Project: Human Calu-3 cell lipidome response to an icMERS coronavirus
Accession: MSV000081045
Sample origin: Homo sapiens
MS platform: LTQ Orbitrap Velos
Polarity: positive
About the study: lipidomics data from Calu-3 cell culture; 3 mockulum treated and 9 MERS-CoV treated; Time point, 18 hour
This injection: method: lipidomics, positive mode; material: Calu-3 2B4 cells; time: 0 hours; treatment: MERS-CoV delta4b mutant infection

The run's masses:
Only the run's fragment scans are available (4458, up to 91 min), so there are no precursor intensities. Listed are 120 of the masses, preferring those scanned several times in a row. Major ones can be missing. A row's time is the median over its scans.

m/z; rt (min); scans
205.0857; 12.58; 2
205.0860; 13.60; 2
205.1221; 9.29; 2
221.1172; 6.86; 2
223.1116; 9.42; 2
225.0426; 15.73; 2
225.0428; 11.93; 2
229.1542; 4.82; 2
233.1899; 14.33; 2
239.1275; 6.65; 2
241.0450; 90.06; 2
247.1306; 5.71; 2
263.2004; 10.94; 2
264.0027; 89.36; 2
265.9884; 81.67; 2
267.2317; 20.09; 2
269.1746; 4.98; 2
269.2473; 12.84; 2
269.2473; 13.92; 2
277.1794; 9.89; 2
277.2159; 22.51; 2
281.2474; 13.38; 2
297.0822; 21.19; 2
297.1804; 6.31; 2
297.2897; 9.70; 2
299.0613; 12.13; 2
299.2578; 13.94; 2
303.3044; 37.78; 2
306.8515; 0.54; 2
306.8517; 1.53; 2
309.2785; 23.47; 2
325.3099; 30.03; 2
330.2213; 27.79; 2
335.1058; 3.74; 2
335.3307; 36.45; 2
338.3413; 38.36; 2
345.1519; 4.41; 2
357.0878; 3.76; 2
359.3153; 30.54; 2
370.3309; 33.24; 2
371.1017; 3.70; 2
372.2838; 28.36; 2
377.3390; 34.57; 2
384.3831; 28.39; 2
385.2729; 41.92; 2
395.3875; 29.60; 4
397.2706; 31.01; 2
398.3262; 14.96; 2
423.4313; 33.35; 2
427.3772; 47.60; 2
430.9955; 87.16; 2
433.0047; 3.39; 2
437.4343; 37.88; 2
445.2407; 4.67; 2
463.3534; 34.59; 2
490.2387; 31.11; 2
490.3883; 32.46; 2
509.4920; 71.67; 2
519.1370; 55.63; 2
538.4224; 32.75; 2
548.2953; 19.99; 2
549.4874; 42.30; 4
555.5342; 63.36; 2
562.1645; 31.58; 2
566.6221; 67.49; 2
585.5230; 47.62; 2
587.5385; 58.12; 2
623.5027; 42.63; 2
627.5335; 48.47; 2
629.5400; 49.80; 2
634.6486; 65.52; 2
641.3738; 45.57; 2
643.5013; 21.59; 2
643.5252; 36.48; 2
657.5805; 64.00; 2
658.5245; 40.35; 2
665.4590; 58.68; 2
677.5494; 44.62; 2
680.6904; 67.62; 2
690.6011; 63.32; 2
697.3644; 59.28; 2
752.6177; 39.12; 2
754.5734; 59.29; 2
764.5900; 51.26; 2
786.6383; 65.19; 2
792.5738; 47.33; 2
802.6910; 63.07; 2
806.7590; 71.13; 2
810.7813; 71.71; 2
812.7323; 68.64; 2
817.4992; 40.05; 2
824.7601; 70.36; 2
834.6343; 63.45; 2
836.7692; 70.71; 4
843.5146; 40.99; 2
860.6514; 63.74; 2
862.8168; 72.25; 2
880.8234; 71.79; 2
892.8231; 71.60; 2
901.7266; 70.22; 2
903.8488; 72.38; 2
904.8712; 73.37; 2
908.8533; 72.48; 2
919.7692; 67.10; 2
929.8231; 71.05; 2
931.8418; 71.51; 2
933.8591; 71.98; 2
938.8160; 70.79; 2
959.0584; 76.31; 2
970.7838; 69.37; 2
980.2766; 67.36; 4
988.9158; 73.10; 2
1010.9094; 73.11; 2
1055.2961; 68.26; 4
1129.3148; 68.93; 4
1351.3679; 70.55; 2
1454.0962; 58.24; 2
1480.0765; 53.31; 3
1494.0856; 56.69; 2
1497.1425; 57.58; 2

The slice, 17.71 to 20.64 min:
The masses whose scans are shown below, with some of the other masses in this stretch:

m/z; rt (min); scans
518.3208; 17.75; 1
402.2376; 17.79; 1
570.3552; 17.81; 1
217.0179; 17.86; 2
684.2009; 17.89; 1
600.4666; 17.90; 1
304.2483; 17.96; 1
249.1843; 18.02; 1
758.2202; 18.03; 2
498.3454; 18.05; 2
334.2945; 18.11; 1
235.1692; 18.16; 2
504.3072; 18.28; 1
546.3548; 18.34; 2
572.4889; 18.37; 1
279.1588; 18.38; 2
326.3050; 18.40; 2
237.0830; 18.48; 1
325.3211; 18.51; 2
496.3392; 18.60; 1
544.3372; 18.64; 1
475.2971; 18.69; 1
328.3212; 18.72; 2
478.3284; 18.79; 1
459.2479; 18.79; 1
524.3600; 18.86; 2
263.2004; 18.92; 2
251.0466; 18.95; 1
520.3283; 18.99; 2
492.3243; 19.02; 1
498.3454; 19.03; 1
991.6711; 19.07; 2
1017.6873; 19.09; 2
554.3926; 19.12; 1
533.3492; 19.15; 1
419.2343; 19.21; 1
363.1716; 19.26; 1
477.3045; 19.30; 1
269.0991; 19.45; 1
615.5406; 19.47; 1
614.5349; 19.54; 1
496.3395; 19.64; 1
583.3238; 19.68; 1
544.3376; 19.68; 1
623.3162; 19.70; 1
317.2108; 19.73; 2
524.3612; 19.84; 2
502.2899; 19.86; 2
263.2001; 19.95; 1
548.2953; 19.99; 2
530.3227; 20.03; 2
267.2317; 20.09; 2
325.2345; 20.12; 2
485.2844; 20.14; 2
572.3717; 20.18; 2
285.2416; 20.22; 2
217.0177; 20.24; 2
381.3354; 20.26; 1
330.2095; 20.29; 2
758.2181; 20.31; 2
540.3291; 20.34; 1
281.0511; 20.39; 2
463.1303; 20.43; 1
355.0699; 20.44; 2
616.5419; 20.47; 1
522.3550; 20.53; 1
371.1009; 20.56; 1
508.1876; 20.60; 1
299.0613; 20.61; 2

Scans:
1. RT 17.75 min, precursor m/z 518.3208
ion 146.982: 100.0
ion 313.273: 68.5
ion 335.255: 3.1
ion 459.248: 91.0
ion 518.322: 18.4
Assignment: A weak lead: LPC 16:0, C24H50NO7P, [M+Na]+.
Assigned peaks:
  m/z 518.322 C24H50NNaO7P+ (precursor)
  m/z 459.248 C21H41NaO7P+
  m/z 313.273 C19H37O3+
  m/z 146.982 C2H5NaO4P+

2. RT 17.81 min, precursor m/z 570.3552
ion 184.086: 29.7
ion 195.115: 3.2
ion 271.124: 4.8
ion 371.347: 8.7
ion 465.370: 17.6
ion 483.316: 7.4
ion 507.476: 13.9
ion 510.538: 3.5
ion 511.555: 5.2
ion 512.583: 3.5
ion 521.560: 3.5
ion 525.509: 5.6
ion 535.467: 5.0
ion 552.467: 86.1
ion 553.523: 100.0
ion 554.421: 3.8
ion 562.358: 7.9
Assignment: Tentative composition C30H53NO7P+. A better scan would help confirm this. Much of the strong signal is not assigned to this ion.

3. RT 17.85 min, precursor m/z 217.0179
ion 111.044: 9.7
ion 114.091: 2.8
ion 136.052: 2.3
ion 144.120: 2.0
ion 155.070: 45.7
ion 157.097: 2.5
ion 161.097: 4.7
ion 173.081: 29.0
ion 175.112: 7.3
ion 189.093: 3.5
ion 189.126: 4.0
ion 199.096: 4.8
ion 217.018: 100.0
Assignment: Fragments with one fitting formula: 111.044 C6H7O2+.

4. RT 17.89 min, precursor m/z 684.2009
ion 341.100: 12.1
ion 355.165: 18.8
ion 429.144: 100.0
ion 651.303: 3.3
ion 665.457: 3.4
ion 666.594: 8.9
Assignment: Likely siloxane background ion. A better scan would help confirm this.

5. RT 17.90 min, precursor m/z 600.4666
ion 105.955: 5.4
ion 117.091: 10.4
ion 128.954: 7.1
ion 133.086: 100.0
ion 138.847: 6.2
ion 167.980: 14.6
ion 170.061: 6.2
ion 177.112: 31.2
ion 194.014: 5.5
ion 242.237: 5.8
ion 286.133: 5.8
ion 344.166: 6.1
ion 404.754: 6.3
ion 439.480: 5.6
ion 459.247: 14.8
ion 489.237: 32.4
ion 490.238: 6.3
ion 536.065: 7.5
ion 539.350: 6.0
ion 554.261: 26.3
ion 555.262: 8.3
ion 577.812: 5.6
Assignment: [M+NH4]+ of C30H62O10; probably Polidocanol, CCCCCCCCCCCCOCCOCCOCCOCCOCCOCCOCCOCCOCCO or a near isomer. Class: Organooxygen compounds. A better scan would help confirm this.
Assigned peaks:
  m/z 177.112 C8H17O4+
  m/z 133.086 C6H13O3+
  m/z 117.091 C6H13O2+

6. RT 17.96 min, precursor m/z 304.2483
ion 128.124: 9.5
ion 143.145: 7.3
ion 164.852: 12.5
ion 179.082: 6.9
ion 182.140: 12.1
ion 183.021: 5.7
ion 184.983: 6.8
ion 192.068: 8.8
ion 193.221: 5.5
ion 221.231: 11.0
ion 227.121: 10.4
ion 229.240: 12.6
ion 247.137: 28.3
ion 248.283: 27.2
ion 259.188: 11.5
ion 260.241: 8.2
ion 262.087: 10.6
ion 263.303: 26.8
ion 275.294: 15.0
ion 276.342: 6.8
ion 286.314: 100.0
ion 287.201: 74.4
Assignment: Tentative composition C16H34NO4+. A better scan would help confirm this. Much of the strong signal is not assigned to this ion.

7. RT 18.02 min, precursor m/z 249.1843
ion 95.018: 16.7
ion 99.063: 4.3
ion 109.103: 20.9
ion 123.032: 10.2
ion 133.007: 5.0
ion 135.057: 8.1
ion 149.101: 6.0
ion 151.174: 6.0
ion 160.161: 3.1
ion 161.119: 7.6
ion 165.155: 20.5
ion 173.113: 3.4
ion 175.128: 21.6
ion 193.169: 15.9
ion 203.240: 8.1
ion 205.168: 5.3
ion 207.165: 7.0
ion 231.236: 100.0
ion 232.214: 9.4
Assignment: Ion formula C16H25O2+; adduct and structure open. A better scan would help confirm this. Much of the strong signal is not assigned to this ion.

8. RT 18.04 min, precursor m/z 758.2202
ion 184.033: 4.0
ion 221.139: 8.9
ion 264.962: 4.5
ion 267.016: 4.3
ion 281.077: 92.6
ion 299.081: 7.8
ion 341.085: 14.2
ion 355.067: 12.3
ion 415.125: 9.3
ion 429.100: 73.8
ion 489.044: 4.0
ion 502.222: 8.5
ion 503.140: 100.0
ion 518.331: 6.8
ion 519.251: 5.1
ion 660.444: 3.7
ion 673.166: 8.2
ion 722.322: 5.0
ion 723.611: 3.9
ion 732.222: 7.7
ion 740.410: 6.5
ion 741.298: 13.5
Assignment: Likely siloxane background ion. A better scan would help confirm this.

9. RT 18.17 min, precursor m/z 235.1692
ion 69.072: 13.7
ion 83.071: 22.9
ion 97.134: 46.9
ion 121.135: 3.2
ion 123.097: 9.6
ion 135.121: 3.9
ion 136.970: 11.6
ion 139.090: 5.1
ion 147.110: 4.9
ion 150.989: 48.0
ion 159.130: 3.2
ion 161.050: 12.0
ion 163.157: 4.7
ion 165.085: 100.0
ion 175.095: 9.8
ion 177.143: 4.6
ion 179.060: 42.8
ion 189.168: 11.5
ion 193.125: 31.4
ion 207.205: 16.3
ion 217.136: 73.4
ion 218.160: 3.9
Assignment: Ion formula C15H23O2+; adduct and structure open. A better scan would help confirm this. Much of the strong signal is not assigned to this ion.

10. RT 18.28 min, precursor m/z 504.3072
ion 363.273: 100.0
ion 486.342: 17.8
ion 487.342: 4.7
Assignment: Ion formula C25H47NO7P+; adduct and structure open. A better scan would help confirm this.

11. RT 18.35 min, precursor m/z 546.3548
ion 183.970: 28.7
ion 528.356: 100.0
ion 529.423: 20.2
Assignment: Ion formula C28H53NO7P+; adduct and structure open. A better scan would help confirm this. Much of the strong signal is not assigned to this ion.

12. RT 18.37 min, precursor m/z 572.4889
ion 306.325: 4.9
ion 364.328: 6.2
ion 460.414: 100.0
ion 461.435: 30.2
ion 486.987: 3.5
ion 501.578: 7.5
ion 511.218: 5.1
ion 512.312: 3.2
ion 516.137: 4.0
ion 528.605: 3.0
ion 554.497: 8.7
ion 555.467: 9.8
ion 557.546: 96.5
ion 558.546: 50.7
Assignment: Tentative composition C33H66NO6+. A better scan would help confirm this.

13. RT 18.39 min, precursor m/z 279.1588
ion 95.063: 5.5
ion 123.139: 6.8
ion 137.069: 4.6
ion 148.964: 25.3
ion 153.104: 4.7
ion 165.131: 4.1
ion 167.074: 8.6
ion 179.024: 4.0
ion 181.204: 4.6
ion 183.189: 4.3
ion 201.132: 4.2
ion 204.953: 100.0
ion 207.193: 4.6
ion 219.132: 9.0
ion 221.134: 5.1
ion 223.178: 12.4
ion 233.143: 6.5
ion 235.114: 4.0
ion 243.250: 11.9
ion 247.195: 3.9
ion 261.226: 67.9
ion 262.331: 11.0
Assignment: Ion formula C16H23O4+; adduct and structure open. A better scan would help confirm this. Much of the strong signal is not assigned to this ion.

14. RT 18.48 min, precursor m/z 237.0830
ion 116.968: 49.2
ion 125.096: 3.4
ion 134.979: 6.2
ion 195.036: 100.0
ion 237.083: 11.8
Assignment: Likely inorganic or metal-containing ion.

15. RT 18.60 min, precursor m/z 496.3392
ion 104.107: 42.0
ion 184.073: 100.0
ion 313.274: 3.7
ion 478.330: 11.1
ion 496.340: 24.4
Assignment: Lipid: LPC 16:0 (C24H50NO7P, [M+H]+).
Assigned peaks:
  m/z 496.340 C24H51NO7P+ (precursor)
  m/z 478.330 C24H49NO6P+
  m/z 184.073 C5H15NO4P+
  m/z 104.107 C5H14NO+

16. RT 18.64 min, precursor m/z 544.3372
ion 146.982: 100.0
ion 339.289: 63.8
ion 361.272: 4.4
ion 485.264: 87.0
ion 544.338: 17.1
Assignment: C26H52NNaO7P+; most likely C26H52NO7P as [M+Na]+. No structure assigned. Class: Glycerophospholipids.
Assigned peaks:
  m/z 544.338 C26H52NNaO7P+ (precursor)
  m/z 485.264 C23H43NaO7P+
  m/z 361.272 C21H38NaO3+
  m/z 339.289 C21H39O3+
  m/z 146.982 C2H5NaO4P+

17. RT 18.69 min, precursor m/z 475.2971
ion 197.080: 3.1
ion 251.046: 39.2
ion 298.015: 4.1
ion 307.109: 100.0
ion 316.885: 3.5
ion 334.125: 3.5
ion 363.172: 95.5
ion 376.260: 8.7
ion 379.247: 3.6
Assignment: C28H44O4P+; most likely C28H43O4P as [M+H]+. No structure assigned. Class: Organic phosphoric acids and derivatives.
Chance of each structure for C28H43O4P [M+H]+:
  bis(2,4-ditert-butylphenyl) hydrogen phosphate, CC(C)(C)c1ccc(OP(=O)(O)Oc2ccc(C(C)(C)C)cc2C(C)(C)C)c(C(C)(C)C)c1 35%
  other 65%
Assigned peaks:
  m/z 363.172 C20H28O4P+
  m/z 307.109 C16H20O4P+
  m/z 251.046 C12H12O4P+

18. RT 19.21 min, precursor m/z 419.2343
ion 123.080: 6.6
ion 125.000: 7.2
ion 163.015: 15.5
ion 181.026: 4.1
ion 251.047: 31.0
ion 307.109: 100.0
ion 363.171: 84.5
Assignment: C24H36O4P+; most likely C24H35O4P as [M+H]+. No structure assigned. Class: Organic phosphoric acids and derivatives.
Chance of each structure for C24H35O4P [M+H]+:
  CC(C)(C)c1ccc(OP(=O)(O)Oc2ccccc2C(C)(C)C)c(C(C)(C)C)c1 13%
  CC(C)(C)c1ccc(OP(=O)(O)Oc2ccc(C(C)(C)C)cc2C(C)(C)C)cc1 (in silico) 5%
  other 82%
Assigned peaks:
  m/z 363.171 C20H28O4P+
  m/z 307.109 C16H20O4P+
  m/z 251.047 C12H12O4P+
  m/z 163.015 C5H8O4P+
  m/z 125.000 C2H6O4P+
  m/z 123.080 C8H11O+

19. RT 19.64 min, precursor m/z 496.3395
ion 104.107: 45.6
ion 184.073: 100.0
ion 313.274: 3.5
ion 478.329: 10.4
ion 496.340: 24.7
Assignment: [M+H]+ of LPC 16:0, C24H50NO7P (rule-based lipid annotation).
Assigned peaks:
  m/z 496.340 C24H51NO7P+ (precursor)
  m/z 478.329 C24H49NO6P+
  m/z 184.073 C5H15NO4P+
  m/z 104.107 C5H14NO+

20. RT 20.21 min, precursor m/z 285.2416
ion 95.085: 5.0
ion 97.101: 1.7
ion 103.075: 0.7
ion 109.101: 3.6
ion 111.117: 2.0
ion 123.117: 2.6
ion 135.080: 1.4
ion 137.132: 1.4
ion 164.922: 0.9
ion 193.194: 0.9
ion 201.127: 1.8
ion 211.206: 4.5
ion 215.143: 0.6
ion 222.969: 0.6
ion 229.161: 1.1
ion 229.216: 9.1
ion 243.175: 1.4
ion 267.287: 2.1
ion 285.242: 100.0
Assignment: A weak lead: MG 14:0, C17H34O4, [M+H-H2O]+.
Assigned peaks:
  m/z 285.242 C17H33O3+ (precursor)
  m/z 229.216 C14H29O2+
  m/z 211.206 C14H27O+
  m/z 193.194 C14H25+
  m/z 137.132 C10H17+
  m/z 135.080 C9H11O+
  m/z 123.117 C9H15+
  m/z 111.117 C8H15+
  m/z 109.101 C8H13+
  m/z 103.075 C5H11O2+
  m/z 97.101 C7H13+
  m/z 95.085 C7H11+

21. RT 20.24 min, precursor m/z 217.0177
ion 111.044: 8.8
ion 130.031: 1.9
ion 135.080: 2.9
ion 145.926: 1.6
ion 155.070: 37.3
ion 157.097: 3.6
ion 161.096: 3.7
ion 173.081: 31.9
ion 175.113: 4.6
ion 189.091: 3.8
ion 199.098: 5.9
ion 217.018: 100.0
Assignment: Unknown.

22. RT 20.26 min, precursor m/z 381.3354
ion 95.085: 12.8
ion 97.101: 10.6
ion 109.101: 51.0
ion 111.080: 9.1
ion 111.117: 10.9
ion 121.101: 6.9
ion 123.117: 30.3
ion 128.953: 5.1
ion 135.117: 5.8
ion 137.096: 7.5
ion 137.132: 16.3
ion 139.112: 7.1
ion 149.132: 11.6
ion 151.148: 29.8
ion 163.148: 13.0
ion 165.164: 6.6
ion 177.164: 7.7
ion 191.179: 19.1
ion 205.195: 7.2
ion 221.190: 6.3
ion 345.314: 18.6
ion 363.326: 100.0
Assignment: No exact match. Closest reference: FA 22:1 ([M+H]+ 339.3258), shifted by +42.0106 (+C2H2O). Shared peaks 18, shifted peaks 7. That gives C24H44O3 ([M+H]+). The formula is firmer than the structure.
Assigned peaks:
  m/z 363.326 C24H43O2+
  m/z 345.314 C24H41O+
  m/z 221.190 C15H25O+
  m/z 205.195 C15H25+
  m/z 191.179 C14H23+
  m/z 177.164 C13H21+
  m/z 165.164 C12H21+
  m/z 163.148 C12H19+
  m/z 151.148 C11H19+
  m/z 149.132 C11H17+
  m/z 139.112 C9H15O+
  m/z 137.132 C10H17+
  m/z 137.096 C9H13O+
  m/z 135.117 C10H15+
  m/z 123.117 C9H15+
  m/z 121.101 C9H13+
  m/z 111.117 C8H15+
  m/z 111.080 C7H11O+
  m/z 109.101 C8H13+
  m/z 97.101 C7H13+
  m/z 95.085 C7H11+

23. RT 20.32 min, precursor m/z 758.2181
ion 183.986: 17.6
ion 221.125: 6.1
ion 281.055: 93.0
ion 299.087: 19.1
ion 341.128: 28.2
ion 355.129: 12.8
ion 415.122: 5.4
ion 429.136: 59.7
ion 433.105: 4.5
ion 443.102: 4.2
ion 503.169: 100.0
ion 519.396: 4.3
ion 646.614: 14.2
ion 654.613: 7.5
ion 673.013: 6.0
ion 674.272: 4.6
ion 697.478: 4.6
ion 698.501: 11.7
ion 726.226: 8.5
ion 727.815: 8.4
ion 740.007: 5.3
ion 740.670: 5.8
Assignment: Likely siloxane background ion. A better scan would help confirm this.

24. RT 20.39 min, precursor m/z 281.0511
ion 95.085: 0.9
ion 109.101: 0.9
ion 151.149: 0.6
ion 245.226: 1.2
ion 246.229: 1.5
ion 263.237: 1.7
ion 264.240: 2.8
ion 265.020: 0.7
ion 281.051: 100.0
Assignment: Not annotated.

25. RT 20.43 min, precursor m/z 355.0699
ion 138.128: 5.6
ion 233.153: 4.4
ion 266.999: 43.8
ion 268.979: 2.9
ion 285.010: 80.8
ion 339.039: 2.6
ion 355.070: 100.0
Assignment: Likely siloxane background ion.

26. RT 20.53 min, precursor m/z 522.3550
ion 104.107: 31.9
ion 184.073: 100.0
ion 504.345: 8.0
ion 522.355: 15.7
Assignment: lysophosphatidylcholine; LPC 18:1; C26H52NO7P; [M+H]+.
Assigned peaks:
  m/z 522.355 C26H53NO7P+ (precursor)
  m/z 504.345 C26H51NO6P+
  m/z 184.073 C5H15NO4P+
  m/z 104.107 C5H14NO+

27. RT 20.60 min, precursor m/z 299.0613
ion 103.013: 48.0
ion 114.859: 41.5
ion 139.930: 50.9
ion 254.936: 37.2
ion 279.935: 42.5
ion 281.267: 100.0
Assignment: Tentative composition C12H16N2O3PS+.

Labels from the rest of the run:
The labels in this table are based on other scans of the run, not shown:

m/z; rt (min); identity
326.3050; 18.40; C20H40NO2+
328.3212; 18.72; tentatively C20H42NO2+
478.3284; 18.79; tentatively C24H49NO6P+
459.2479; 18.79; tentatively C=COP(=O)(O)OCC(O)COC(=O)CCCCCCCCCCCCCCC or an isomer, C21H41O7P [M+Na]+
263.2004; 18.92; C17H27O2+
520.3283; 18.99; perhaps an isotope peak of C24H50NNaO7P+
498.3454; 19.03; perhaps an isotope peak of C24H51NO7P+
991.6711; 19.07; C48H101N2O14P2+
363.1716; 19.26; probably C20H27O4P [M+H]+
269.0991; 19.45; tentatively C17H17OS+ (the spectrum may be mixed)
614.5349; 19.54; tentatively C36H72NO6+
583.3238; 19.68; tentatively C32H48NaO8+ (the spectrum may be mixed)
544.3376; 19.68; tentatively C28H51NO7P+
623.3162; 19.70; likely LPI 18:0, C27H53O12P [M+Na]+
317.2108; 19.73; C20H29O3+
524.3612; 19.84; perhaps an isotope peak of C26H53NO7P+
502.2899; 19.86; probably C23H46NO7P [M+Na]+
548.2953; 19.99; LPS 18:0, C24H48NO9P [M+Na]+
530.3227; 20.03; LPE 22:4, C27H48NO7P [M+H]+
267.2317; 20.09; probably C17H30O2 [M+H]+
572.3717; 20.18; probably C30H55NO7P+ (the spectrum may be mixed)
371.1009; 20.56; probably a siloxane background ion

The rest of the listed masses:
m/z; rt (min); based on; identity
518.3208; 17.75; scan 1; tentatively LPC 16:0, C24H50NO7P [M+Na]+
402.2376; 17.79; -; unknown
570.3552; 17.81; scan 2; tentatively C30H53NO7P+ (the spectrum may be mixed)
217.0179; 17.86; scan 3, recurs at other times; unknown (perhaps background, or a peak's tail)
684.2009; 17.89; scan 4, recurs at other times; probably a siloxane background ion (perhaps background, or a peak's tail)
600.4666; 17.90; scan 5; likely Polidocanol or an isomer, C30H62O10 [M+NH4]+, usually a lab contaminant
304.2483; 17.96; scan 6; tentatively C16H34NO4+ (the spectrum may be mixed)
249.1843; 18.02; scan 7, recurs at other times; probably C16H25O2+ (the spectrum may be mixed) (perhaps background, or a peak's tail)
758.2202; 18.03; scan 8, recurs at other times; probably a siloxane background ion (perhaps background, or a peak's tail)
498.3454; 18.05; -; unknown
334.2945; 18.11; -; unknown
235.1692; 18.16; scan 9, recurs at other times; probably C15H23O2+ (the spectrum may be mixed) (perhaps background, or a peak's tail)
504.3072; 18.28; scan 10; probably C25H47NO7P+
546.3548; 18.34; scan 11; probably C28H53NO7P+ (the spectrum may be mixed)
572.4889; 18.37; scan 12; tentatively C33H66NO6+
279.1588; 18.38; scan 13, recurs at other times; probably C16H23O4+ (the spectrum may be mixed) (perhaps background, or a peak's tail)
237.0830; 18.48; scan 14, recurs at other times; probably an inorganic or metal-containing ion (perhaps background, or a peak's tail)
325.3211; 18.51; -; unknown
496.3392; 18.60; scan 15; LPC 16:0, C24H50NO7P [M+H]+
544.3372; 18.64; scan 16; probably C26H52NO7P [M+Na]+
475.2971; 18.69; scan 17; probably C28H43O4P [M+H]+
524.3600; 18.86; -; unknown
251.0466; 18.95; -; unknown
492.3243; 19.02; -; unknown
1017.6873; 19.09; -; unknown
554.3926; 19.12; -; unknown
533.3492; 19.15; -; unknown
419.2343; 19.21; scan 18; probably C24H35O4P [M+H]+
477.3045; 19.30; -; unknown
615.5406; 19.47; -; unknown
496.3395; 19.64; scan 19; LPC 16:0, C24H50NO7P [M+H]+
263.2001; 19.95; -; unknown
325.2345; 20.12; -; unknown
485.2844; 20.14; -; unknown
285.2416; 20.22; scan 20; tentatively MG 14:0, C17H34O4 [M+H-H2O]+
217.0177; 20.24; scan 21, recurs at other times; unknown (perhaps background, or a peak's tail)
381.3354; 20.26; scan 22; probably C24H44O3 [M+H]+
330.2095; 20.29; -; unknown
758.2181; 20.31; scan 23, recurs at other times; probably a siloxane background ion (perhaps background, or a peak's tail)
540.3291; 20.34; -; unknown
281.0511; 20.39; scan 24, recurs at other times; unknown (perhaps background, or a peak's tail)
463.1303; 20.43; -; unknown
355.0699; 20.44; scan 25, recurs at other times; probably a siloxane background ion (perhaps background, or a peak's tail)
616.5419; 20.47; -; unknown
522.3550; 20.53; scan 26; LPC 18:1, C26H52NO7P [M+H]+
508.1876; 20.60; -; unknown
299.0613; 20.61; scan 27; tentatively C12H16N2O3PS+